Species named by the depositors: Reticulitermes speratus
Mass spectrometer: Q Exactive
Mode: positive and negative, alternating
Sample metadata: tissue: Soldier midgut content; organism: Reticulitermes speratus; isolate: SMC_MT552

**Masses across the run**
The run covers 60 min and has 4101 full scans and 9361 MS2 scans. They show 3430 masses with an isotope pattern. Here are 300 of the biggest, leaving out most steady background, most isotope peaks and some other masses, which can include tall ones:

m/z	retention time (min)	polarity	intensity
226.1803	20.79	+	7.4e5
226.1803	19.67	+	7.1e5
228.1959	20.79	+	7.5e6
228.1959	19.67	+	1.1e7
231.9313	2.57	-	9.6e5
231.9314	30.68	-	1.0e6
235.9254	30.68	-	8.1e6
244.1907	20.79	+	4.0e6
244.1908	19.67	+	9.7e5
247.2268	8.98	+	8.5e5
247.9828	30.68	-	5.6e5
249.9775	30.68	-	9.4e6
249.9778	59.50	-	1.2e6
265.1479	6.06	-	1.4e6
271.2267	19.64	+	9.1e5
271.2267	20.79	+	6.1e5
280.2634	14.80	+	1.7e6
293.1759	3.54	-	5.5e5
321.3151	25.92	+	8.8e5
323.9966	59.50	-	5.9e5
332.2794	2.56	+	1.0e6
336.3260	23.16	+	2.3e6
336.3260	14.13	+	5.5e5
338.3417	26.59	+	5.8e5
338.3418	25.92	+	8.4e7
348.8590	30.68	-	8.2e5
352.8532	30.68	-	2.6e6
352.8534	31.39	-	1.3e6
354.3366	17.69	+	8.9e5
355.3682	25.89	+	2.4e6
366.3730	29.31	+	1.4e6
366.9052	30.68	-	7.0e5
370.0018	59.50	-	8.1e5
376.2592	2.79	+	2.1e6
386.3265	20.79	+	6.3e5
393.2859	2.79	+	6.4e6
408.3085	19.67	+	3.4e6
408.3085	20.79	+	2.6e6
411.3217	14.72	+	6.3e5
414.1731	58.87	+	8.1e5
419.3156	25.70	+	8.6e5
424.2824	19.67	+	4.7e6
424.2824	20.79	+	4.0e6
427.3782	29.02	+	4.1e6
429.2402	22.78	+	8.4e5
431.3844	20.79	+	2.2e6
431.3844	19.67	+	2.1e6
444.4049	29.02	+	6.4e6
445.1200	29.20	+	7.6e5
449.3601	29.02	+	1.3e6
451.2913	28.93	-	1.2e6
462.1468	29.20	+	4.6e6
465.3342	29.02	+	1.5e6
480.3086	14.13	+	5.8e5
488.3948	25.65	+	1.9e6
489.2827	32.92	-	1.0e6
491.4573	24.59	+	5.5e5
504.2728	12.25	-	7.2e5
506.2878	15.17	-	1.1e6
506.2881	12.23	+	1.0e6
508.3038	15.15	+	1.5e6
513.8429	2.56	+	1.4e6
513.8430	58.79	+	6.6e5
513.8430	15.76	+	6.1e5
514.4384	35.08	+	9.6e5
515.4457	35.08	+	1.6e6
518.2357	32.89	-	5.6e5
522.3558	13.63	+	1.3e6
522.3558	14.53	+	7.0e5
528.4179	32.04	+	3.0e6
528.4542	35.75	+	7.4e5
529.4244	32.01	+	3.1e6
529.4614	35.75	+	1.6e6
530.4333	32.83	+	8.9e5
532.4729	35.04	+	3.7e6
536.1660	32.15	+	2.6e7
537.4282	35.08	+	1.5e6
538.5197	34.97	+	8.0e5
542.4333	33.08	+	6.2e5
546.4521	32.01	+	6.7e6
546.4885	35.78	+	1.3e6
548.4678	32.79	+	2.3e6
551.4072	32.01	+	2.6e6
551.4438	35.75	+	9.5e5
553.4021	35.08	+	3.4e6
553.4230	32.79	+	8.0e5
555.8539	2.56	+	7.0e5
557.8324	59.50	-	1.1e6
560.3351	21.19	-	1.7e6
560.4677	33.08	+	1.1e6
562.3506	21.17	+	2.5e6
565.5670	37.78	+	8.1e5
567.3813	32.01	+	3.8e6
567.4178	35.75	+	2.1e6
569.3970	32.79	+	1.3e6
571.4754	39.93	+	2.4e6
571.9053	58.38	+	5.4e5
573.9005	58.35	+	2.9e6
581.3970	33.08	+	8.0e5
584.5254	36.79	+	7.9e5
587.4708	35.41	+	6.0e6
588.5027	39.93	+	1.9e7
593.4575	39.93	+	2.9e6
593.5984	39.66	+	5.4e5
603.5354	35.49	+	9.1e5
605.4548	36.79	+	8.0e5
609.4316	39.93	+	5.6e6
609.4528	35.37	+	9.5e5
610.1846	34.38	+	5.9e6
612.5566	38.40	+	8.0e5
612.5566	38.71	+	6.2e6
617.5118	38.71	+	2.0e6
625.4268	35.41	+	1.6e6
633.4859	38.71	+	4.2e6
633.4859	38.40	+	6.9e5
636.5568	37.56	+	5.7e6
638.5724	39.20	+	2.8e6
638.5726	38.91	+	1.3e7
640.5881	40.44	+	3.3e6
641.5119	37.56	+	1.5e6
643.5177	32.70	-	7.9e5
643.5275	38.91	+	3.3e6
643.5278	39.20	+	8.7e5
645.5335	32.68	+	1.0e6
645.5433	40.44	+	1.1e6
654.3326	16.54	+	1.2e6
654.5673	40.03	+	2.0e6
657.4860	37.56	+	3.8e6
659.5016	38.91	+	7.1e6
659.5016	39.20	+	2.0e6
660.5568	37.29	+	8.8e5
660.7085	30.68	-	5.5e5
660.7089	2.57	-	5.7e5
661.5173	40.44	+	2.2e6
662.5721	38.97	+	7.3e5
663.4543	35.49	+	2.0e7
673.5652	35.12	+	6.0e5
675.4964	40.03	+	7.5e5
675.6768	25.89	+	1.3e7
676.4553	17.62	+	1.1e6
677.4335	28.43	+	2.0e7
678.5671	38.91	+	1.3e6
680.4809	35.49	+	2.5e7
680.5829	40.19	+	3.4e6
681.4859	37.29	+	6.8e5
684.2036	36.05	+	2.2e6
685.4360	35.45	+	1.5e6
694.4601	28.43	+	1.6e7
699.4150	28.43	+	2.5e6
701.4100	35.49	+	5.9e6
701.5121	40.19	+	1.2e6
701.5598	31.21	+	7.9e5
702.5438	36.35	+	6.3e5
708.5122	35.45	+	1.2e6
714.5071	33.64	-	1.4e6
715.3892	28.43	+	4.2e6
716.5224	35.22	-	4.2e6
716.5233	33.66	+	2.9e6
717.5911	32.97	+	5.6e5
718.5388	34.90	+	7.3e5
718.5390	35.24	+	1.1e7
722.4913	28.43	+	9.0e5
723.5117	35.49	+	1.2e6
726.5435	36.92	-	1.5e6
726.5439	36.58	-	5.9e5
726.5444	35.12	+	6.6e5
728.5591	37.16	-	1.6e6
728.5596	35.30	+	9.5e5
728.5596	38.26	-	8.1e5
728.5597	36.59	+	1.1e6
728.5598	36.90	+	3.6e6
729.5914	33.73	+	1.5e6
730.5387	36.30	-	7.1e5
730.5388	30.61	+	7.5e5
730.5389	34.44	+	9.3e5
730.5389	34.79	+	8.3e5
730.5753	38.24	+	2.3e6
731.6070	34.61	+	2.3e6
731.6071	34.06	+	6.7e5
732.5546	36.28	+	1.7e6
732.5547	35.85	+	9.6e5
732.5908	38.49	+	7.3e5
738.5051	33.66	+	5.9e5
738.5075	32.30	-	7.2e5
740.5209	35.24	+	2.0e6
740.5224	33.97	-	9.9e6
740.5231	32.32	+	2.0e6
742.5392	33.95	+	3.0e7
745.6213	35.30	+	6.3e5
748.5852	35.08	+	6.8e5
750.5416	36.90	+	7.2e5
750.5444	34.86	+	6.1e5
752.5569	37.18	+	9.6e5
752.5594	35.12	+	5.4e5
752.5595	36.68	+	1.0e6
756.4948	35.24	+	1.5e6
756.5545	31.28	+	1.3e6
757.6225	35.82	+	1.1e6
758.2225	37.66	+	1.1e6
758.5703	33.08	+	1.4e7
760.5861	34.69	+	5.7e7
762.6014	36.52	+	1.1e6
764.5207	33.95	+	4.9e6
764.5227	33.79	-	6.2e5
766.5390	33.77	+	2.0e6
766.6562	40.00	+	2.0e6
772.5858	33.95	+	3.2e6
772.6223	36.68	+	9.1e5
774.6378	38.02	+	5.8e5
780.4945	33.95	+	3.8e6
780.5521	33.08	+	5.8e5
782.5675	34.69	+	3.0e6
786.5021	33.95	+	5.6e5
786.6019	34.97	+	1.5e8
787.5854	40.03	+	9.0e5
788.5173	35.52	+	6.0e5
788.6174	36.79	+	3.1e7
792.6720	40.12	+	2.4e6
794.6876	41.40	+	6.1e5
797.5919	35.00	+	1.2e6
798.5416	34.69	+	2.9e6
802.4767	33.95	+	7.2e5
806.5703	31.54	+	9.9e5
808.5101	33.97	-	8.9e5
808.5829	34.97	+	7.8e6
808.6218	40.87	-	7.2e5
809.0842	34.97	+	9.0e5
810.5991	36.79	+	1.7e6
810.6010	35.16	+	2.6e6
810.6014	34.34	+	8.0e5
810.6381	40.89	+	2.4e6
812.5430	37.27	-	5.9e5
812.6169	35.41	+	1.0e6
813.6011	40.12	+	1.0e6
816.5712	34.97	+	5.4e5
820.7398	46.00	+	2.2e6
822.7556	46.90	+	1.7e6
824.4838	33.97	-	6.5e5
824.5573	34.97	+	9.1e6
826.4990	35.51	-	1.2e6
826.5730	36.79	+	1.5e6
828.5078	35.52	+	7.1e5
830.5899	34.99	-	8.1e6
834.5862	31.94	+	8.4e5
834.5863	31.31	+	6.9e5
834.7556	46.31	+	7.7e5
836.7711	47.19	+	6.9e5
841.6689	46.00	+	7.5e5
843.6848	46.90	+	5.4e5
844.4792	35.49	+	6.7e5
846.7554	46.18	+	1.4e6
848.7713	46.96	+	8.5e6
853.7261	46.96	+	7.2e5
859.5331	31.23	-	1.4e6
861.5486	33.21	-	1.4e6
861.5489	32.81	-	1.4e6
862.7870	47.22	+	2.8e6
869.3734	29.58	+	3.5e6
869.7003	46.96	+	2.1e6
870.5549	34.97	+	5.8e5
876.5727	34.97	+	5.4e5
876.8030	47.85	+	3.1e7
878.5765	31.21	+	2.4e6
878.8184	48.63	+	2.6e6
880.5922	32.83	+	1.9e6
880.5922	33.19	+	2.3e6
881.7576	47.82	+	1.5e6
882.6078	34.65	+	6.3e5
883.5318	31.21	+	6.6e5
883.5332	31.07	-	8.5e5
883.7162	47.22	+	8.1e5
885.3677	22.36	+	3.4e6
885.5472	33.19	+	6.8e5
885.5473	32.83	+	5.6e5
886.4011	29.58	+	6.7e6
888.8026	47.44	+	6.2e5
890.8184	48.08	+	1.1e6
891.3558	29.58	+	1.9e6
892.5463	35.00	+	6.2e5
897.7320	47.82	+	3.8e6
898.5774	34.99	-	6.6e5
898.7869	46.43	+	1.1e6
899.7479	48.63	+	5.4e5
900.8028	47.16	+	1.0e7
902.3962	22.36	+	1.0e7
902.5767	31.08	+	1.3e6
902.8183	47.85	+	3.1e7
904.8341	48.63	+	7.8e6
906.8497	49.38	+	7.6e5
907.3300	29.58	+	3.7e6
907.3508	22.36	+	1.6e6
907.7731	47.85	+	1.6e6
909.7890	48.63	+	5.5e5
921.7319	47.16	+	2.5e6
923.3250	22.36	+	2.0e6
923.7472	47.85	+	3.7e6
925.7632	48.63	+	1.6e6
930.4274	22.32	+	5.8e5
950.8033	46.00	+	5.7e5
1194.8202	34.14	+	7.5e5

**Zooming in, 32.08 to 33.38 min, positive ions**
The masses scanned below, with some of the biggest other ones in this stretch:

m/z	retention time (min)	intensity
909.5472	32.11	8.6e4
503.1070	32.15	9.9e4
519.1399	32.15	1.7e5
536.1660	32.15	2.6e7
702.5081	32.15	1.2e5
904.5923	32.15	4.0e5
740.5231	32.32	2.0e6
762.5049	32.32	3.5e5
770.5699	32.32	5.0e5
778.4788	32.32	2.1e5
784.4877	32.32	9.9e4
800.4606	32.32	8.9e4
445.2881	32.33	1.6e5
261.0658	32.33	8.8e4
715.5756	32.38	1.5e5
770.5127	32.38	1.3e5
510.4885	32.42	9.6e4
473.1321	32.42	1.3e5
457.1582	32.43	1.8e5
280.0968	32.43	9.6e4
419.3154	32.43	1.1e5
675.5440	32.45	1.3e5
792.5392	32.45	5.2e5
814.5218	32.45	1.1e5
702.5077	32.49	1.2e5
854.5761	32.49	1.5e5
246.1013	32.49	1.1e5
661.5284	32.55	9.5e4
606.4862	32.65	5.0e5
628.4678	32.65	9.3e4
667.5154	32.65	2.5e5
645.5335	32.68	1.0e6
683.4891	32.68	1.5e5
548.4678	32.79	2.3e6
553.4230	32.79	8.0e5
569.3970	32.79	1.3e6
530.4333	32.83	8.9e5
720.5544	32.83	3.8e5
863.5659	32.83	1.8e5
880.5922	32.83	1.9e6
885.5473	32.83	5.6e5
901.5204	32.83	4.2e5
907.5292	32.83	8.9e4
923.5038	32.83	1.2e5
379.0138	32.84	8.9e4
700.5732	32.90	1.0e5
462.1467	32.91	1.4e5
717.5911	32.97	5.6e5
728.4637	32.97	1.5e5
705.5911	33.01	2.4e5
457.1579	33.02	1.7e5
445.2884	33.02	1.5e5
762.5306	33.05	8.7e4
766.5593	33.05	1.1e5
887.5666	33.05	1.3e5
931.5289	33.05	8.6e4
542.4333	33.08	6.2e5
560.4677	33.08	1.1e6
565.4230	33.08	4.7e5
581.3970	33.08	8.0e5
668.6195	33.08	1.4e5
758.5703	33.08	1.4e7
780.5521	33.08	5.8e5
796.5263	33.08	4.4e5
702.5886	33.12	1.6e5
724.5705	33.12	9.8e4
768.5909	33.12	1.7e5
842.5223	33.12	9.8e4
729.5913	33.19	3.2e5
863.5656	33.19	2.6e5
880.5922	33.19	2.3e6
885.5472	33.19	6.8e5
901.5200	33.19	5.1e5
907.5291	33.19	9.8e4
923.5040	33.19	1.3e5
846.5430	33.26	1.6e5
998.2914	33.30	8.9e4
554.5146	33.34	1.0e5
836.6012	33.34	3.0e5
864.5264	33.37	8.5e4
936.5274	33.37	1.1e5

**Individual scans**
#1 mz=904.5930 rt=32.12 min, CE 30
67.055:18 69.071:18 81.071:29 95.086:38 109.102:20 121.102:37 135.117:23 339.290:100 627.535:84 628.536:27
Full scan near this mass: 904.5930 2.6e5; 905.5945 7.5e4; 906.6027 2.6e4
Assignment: phosphatidylinositol; PI 38:4; C47H83O13P; [M+NH4]+.
Peaks:
67.055: C5H7+
69.071: C5H9+
81.071: C6H9+
95.086: C7H11+
109.102: C8H13+
121.102: C9H13+
135.117: C10H15+
339.290: C21H39O3+
627.535: C41H71O4+

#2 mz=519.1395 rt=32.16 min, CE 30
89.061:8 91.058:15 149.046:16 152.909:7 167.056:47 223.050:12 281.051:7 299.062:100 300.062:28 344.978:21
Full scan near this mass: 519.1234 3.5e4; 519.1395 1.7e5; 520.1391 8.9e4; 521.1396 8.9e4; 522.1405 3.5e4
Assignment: Reads as siloxane background ion. Confidence 0.95.

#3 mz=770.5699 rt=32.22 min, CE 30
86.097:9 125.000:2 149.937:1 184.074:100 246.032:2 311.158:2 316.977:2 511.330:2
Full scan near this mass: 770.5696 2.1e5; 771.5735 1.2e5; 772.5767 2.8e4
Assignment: Ion formula C43H81NO8P+; adduct and structure open. Confidence 1.00. Likely class: Glycerophospholipids.
Peaks:
86.097: C5H12N+
184.074: C5H15NO4P+

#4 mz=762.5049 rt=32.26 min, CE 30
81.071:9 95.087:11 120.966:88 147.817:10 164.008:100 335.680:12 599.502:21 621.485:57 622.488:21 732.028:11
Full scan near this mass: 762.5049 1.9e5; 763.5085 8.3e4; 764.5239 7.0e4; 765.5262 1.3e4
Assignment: C41H74NNaO8P+; most likely C41H74NO8P as [M+Na]+. No structure assigned.

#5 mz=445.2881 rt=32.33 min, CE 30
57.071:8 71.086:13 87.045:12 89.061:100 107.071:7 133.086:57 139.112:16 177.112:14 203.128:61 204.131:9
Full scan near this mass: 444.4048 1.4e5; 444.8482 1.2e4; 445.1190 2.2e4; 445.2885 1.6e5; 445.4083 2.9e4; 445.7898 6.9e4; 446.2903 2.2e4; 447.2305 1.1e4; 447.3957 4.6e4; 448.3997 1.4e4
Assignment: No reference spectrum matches. No formula scored well.

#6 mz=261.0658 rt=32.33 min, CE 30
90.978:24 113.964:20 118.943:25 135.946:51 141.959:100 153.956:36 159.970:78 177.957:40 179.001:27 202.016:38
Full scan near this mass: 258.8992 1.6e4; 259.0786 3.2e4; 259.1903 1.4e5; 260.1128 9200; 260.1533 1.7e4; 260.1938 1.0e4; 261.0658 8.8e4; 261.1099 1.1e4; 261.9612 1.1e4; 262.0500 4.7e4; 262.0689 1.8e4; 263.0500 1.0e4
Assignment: Likely iron adduct ion: FeC9H19NO4+. Confidence 0.83.

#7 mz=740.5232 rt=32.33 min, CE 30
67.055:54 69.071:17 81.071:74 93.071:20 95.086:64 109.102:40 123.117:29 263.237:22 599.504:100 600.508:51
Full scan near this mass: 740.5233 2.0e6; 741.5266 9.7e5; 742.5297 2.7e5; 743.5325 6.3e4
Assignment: Appears at about the same time as scan 4, and the two masses fit one molecule, C41H74NO8P, as [M+Na]+ there and [M+H]+ here. [M+H]+ of PE 36:4, C41H74NO8P (rule-based lipid annotation).
Peaks:
67.055: C5H7+
69.071: C5H9+
81.071: C6H9+
93.071: C7H9+
95.086: C7H11+
109.102: C8H13+
123.117: C9H15+
263.237: C18H31O+
599.504: C39H67O4+

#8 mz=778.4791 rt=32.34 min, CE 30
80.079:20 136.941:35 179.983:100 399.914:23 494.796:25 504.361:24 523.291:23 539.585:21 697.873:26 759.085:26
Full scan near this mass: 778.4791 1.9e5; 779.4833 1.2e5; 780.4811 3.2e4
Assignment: Appears at about the same time as scan 7, and together they fit one molecule, C41H74NO8P, as [M+H]+ there and [M+K]+ here. That would make the ion C41H74KNO8P+.

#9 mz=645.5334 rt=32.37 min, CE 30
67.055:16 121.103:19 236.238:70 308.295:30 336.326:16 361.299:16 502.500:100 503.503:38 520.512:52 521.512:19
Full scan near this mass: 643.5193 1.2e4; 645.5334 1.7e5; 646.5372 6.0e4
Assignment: Tentative composition C36H74N2O5P+. Confidence 0.57.
Peaks:
67.055: C5H7+
236.238: C16H30N+
308.295: C20H38NO+
336.326: C22H42NO+
502.500: C34H64NO+
520.512: C34H66NO2+
Candidates for C36H73N2O5P [M+H]+, with the chance of each:
CCCCCCCCCCCC=CC(O)C(COP(=O)(O)CCN)NC(=O)CCCCCCCCCCCCCCCCC (in silico), p=0.10
other, p=0.90

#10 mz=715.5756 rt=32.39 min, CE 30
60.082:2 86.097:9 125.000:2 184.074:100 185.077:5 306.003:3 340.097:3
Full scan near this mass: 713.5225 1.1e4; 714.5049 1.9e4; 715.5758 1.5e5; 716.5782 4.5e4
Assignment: SM 35:2;O2, C40H79N2O6P, [M+H]+; sphingomyelin by its class-specific fragments.
Peaks:
86.097: C5H12N+
184.074: C5H15NO4P+

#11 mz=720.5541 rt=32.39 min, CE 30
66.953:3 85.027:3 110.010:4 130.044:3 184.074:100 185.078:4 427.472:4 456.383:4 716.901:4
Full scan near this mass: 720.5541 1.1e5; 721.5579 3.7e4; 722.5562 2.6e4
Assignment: Level 3: PC 31:0 | C39H78NO8P | [M+H]+.
Peaks:
184.074: C5H15NO4P+

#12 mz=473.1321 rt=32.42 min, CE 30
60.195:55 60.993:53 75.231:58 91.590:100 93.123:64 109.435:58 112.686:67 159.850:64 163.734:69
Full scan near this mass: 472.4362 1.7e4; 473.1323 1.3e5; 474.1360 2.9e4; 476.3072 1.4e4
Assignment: Ion formula C21H26KN2O8+; adduct and structure open. This ion alone may not settle the call. Much of the strong signal is not assigned to this ion.

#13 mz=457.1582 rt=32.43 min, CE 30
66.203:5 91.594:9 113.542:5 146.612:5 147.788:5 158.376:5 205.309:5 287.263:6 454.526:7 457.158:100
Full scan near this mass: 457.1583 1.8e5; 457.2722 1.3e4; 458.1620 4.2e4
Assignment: Ion formula C21H26N2NaO8+; adduct and structure open. This ion alone may not settle the call.

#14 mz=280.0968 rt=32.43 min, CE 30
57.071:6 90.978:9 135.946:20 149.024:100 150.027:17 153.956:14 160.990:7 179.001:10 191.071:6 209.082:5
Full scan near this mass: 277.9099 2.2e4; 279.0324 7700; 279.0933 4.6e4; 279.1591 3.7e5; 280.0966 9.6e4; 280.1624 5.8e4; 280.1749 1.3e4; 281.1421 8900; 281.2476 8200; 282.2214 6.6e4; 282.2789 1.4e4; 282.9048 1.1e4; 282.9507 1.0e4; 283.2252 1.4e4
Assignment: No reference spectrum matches. Candidate ion formulas, none certain: C17H14NO3+ 0.54. If right, neutral C17H13NO3, [M+H]+. Under C17H14NO3+: fragments: 191.071 C11H11O3+, 149.024 C8H5O3+.

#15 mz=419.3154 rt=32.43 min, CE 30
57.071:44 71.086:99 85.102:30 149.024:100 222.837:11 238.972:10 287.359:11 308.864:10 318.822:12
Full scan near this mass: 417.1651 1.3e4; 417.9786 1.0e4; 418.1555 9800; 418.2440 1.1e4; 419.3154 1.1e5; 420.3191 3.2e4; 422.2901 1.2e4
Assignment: C26H43O4+; most likely C26H42O4 as [M+H]+. No structure assigned. Confidence 0.96. Likely class: Benzene and substituted derivatives.
Peaks:
57.071: C4H9+
71.086: C5H11+
85.102: C6H13+
149.024: C8H5O3+

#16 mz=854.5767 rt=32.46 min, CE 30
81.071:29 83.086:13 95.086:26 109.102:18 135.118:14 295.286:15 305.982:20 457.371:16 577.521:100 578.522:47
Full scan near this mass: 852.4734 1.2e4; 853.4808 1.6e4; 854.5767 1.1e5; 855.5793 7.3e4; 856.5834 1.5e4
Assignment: Ion formula C43H85NO13P+; adduct and structure open. Confidence 0.96. Likely class: Glycerophospholipids.
Peaks:
81.071: C6H9+
83.086: C6H11+
95.086: C7H11+
109.102: C8H13+
135.118: C10H15+
577.521: C37H69O4+

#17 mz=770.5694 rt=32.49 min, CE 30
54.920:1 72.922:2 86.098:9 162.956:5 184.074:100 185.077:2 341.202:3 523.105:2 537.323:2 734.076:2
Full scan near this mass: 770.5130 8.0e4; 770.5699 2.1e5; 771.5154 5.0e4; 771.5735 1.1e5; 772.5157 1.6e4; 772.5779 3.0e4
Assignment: Tentative composition C43H81NO8P+. The call may need more than this one scan. Confidence 0.79.
Peaks:
86.098: C5H12N+
184.074: C5H15NO4P+

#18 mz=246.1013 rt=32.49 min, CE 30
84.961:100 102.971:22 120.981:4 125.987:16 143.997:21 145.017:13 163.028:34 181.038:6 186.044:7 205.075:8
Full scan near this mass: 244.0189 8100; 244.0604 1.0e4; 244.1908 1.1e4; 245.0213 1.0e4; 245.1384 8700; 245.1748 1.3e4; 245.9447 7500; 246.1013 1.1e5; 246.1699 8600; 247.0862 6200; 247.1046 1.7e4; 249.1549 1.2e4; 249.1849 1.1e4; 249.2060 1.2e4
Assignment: Likely calcium adduct ion: CaC9H20NO4+. Confidence 0.85.

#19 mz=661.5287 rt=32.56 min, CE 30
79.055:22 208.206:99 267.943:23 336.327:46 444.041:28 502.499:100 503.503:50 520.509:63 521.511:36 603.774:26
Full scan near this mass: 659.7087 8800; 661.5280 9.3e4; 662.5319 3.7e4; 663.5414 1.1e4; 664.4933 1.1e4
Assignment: A weak lead: PE-Cer 34:1;O2, C36H73N2O6P, [M+H]+. Confidence 0.57.
Peaks:
79.055: C6H7+
208.206: C14H26N+
336.327: C22H42NO+
502.499: C34H64NO+

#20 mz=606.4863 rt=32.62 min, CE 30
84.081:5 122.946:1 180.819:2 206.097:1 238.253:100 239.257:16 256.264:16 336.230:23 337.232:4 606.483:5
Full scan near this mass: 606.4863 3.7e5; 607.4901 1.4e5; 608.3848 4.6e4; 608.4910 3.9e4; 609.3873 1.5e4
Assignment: Likely the lipid CerP 33:0;O2 (C33H68NO6P, [M+H]+). Confidence 0.76.
Peaks:
84.081: C5H10N+
238.253: C16H32N+
256.264: C16H34NO+
336.230: C16H35NO4P+
606.483: C33H69NO6P+ (precursor)

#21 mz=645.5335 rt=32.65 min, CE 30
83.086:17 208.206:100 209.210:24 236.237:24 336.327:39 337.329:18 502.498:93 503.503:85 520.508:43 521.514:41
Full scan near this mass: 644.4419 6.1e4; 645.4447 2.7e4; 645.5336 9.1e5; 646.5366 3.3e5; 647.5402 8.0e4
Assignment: Tentative composition C36H74N2O5P+.

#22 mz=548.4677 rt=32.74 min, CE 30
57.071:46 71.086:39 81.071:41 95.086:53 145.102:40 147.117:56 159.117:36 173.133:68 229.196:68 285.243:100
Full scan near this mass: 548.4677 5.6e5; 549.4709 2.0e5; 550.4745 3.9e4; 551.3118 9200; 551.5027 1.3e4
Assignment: Tentative composition C34H62NO4+. Confidence 0.54.
Peaks:
57.071: C4H9+
71.086: C5H11+
81.071: C6H9+
95.086: C7H11+
145.102: C11H13+
147.117: C11H15+
159.117: C12H15+
173.133: C13H17+
229.196: C17H25+
285.243: C17H33O3+

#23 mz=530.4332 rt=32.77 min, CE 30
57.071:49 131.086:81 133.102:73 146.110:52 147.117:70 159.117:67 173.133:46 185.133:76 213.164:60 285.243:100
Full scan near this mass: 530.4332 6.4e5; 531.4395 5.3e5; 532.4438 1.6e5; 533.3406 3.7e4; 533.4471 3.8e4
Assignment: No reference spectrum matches. No formula scored well.

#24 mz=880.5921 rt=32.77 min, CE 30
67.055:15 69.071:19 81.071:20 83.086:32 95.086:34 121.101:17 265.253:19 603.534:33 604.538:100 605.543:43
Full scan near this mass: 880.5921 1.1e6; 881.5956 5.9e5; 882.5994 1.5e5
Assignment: Fragments are those of a phosphatidylinositol. Mass fits PI 36:2, C45H83O13P, as [M+NH4]+.
Peaks:
67.055: C5H7+
69.071: C5H9+
81.071: C6H9+
83.086: C6H11+
95.086: C7H11+
121.101: C9H13+
265.253: C18H33O+

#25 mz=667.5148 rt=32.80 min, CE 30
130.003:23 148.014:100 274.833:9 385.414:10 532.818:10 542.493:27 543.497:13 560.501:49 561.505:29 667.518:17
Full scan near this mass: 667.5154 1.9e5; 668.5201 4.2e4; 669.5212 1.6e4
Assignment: This mass peaks at the same time as that of scan 9, and together they fit one molecule, C36H73N2O5P, as [M+H]+ there and [M+Na]+ here. The ion is then C36H73N2NaO5P+.
Peaks:
148.014: C2H8NNaO3P+
542.493: C34H65NNaO2+
667.518: C36H73N2NaO5P+ (precursor)
Candidates for C36H73N2O5P [M+Na]+, with the chance of each:
CCCCCCCCCCCCCC=CC(O)C(COP(=O)(O)CCN)NC(=O)CCCCCCCCCCCCCCC, p=0.13
other, p=0.87

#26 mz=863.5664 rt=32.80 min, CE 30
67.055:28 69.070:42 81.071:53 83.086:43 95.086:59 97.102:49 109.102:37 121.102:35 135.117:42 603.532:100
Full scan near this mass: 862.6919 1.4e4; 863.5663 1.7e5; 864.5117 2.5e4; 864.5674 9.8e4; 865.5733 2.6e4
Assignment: Elutes with scan 24, and together they fit one molecule, C45H83O13P, as [M+NH4]+ there and [M+H]+ here. So this ion is probably C45H84O13P+.
Peaks:
67.055: C5H7+
69.070: C5H9+
81.071: C6H9+
83.086: C6H11+
95.086: C7H11+
97.102: C7H13+
109.102: C8H13+
121.102: C9H13+
135.117: C10H15+

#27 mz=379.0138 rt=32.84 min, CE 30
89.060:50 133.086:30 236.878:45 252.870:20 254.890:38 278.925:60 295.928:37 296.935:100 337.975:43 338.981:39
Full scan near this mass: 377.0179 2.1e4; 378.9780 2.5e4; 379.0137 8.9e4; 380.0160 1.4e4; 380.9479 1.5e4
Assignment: Reads as inorganic or metal-containing ion. Confidence 0.80.

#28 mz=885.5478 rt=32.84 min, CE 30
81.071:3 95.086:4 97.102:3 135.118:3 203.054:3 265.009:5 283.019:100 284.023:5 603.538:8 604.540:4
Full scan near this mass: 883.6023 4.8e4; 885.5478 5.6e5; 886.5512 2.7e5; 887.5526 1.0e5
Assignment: Elutes with scan 24, and together they fit one molecule, C45H83O13P, as [M+NH4]+ there and [M+Na]+ here. So this ion is probably C45H83NaO13P+.
Peaks:
95.086: C7H11+
265.009: C6H11NaO8P+
283.019: C6H13NaO9P+
603.538: C39H71O4+

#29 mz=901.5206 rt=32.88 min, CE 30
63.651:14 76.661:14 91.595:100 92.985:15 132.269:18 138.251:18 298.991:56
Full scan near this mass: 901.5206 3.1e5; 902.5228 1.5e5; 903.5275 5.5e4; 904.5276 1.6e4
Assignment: Elutes with scan 24, and together they fit one molecule, C45H83O13P, as [M+NH4]+ there and [M+K]+ here. That would make the ion C45H83KO13P+.

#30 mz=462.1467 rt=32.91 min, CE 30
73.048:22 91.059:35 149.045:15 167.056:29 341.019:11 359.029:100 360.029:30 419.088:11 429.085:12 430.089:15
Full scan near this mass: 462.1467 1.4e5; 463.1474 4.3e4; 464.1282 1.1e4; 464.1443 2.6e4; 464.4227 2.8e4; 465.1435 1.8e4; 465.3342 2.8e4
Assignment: Reads as siloxane background ion. Confidence 0.95.

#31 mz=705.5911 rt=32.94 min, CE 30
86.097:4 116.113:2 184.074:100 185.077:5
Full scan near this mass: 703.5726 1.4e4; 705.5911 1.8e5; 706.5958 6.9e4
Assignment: [M+H]+ of SM 34:0;O2, C39H81N2O6P. Confidence 0.97.
Peaks:
86.097: C5H12N+
184.074: C5H15NO4P+

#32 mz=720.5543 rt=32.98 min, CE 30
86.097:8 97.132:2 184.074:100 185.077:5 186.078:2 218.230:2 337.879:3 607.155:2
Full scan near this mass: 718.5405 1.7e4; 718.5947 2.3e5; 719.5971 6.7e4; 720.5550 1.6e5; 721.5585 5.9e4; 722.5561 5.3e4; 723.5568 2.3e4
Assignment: PC 31:0, C39H78NO8P, [M+H]+; phosphatidylcholine by its class-specific fragments.
Peaks:
86.097: C5H12N+
184.074: C5H15NO4P+

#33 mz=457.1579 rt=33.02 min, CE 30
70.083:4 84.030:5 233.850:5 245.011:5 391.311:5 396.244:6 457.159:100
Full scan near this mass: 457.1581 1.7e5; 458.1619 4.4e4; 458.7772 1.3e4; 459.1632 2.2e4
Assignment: Ion formula C21H26N2NaO8+; adduct and structure open. This ion alone may not settle the call.

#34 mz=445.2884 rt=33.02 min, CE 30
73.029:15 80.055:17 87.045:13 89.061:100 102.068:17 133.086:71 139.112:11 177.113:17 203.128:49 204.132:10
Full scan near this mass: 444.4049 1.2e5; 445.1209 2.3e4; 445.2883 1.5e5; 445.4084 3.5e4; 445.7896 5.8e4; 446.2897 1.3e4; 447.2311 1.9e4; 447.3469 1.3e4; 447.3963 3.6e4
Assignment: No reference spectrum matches. No formula scored well.

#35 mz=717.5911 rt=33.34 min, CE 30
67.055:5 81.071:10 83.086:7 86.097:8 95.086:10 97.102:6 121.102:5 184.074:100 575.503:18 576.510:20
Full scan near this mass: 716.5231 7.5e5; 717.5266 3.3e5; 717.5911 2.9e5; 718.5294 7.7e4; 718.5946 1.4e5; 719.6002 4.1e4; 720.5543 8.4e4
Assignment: C40H82N2O6P+; most likely C40H81N2O6P as [M+H]+. No structure assigned. Confidence 0.94. Likely class: Sphingolipids.
Peaks:
67.055: C5H7+
81.071: C6H9+
83.086: C6H11+
86.097: C5H12N+
95.086: C7H11+
97.102: C7H13+
121.102: C9H13+
184.074: C5H15NO4P+

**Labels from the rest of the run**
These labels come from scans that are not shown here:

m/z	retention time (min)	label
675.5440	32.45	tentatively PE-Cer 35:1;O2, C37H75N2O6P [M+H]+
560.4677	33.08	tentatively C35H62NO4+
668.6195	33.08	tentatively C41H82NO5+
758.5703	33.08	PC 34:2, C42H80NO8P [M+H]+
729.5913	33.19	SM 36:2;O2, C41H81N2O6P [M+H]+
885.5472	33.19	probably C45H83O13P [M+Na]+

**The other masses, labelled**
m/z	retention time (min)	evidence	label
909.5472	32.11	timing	probably [M+Na]+ of the molecule that gives 904.5923 (PI 38:4)
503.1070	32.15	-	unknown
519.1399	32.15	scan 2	probably a siloxane background ion
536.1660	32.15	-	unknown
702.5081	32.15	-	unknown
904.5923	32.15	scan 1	PI 38:4, C47H83O13P [M+NH4]+
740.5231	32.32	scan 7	PE 36:4, C41H74NO8P [M+H]+
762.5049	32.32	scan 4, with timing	probably [M+Na]+ of the molecule that gives 740.5231 (PE 36:4)
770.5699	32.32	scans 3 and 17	C43H81NO8P+
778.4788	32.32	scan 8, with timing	probably [M+K]+ of the molecule that gives 740.5231 (PE 36:4)
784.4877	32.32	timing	probably [M+2Na-H]+ of the molecule that gives 740.5231 (PE 36:4)
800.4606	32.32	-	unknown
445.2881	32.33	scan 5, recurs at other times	unknown (perhaps background, or a peak's tail)
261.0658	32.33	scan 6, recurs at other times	probably an iron adduct ion (perhaps background, or a peak's tail)
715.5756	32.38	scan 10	SM 35:2;O2, C40H79N2O6P [M+H]+
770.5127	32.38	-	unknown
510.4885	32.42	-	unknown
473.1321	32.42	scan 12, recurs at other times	probably C21H26KN2O8+ (the spectrum may be mixed) (perhaps background, or a peak's tail)
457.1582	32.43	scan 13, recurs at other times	probably C21H26N2NaO8+ (perhaps background, or a peak's tail)
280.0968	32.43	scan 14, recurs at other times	unknown (perhaps background, or a peak's tail)
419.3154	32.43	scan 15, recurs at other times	probably C26H42O4 [M+H]+ (perhaps background, or a peak's tail)
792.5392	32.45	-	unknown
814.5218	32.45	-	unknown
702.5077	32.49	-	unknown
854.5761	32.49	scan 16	C43H85NO13P+
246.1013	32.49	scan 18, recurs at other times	probably a calcium adduct ion (perhaps background, or a peak's tail)
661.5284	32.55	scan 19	tentatively PE-Cer 34:1;O2, C36H73N2O6P [M+H]+
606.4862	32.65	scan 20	likely CerP 33:0;O2, C33H68NO6P [M+H]+
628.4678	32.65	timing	probably [M+Na]+ of the molecule that gives 606.4862 (likely CerP 33:0;O2)
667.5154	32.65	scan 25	probably C36H73N2O5P [M+Na]+
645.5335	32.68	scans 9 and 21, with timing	probably [M+H]+ of the molecule that gives 667.5154 (C36H73N2O5P)
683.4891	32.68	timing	probably [M+K]+ of the molecule that gives 667.5154 (C36H73N2O5P)
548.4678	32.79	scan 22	tentatively C34H62NO4+, which with 553.4230 and 569.3970 fits [M+NH4]+ of C34H58O4
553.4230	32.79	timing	probably [M+Na]+ of the molecule that gives 548.4678 (tentatively C34H58O4)
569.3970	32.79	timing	probably [M+K]+ of the molecule that gives 548.4678 (tentatively C34H58O4)
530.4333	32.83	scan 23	unknown
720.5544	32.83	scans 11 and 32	PC 31:0, C39H78NO8P [M+H]+
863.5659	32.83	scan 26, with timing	probably [M+H]+ of the molecule that gives 880.5922 (PI 36:2)
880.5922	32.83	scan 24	PI 36:2, C45H83O13P [M+NH4]+
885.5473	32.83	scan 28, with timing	probably [M+Na]+ of the molecule that gives 880.5922 (PI 36:2)
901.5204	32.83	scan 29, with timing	probably [M+K]+ of the molecule that gives 880.5922 (PI 36:2)
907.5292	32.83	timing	probably [M+2Na-H]+ of the molecule that gives 880.5922 (PI 36:2)
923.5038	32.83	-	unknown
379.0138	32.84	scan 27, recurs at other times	probably an inorganic or metal-containing ion (perhaps background, or a peak's tail)
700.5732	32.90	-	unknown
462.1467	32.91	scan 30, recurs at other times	probably a siloxane background ion (perhaps background, or a peak's tail)
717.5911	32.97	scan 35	probably C40H81N2O6P [M+H]+
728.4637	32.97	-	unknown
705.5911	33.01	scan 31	SM 34:0;O2, C39H81N2O6P [M+H]+
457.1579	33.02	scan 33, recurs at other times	probably C21H26N2NaO8+ (perhaps background, or a peak's tail)
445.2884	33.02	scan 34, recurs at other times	unknown (perhaps background, or a peak's tail)
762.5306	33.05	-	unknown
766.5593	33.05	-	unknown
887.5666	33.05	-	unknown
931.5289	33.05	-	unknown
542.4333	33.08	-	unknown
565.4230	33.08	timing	probably [M+Na]+ of the molecule that gives 560.4677 (tentatively C35H58O4)
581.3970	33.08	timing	probably [M+K]+ of the molecule that gives 560.4677 (tentatively C35H58O4)
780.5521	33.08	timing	probably [M+Na]+ of the molecule that gives 758.5703 (PC 34:2)
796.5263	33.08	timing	probably [M+K]+ of the molecule that gives 758.5703 (PC 34:2)
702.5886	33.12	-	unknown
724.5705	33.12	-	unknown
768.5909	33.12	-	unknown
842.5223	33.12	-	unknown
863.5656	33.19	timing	probably [M+H]+ of the molecule that gives 885.5472 (C45H83O13P)
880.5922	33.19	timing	probably [M+NH4]+ of the molecule that gives 885.5472 (C45H83O13P)
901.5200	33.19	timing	probably [M+K]+ of the molecule that gives 885.5472 (C45H83O13P)
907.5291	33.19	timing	probably [M+2Na-H]+ of the molecule that gives 885.5472 (C45H83O13P)
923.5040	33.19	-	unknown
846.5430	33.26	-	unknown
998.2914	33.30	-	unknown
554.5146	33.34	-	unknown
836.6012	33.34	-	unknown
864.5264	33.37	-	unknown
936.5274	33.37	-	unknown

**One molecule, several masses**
- At 32.15 min, 2 masses probably come from one molecule, PI 38:4 (C47H83O13P): 904.5923 [M+NH4]+ and 909.5472 [M+Na]+.
- At 32.32 min, 4 masses probably come from one molecule, PE 36:4 (C41H74NO8P): 740.5231 [M+H]+, 762.5049 [M+Na]+, 778.4788 [M+K]+ and 784.4877 [M+2Na-H]+.
- At 32.65 min, 2 masses probably come from one molecule, likely CerP 33:0;O2 (C33H68NO6P): 606.4862 [M+H]+ and 628.4678 [M+Na]+.
- At 32.65 min, 3 masses probably come from one molecule, C36H73N2O5P: 667.5154 [M+Na]+, 645.5335 [M+H]+ and 683.4891 [M+K]+.
- At 32.79 min, 3 masses probably come from one molecule, C34H58O4: 548.4678 [M+NH4]+, 553.4230 [M+Na]+ and 569.3970 [M+K]+.
- At 32.83 min, 5 masses probably come from one molecule, PI 36:2 (C45H83O13P): 880.5922 [M+NH4]+, 863.5659 [M+H]+, 885.5473 [M+Na]+, 901.5204 [M+K]+ and 907.5292 [M+2Na-H]+.
- At 33.08 min, 3 masses probably come from one molecule, PC 34:2 (C42H80NO8P): 758.5703 [M+H]+, 780.5521 [M+Na]+ and 796.5263 [M+K]+.
- At 33.08 min, 3 masses probably come from one molecule, C35H58O4: 560.4677 [M+NH4]+, 565.4230 [M+Na]+ and 581.3970 [M+K]+.
- At 33.19 min, 5 masses probably come from one molecule, C45H83O13P: 885.5472 [M+Na]+, 863.5656 [M+H]+, 880.5922 [M+NH4]+, 901.5200 [M+K]+ and 907.5291 [M+2Na-H]+.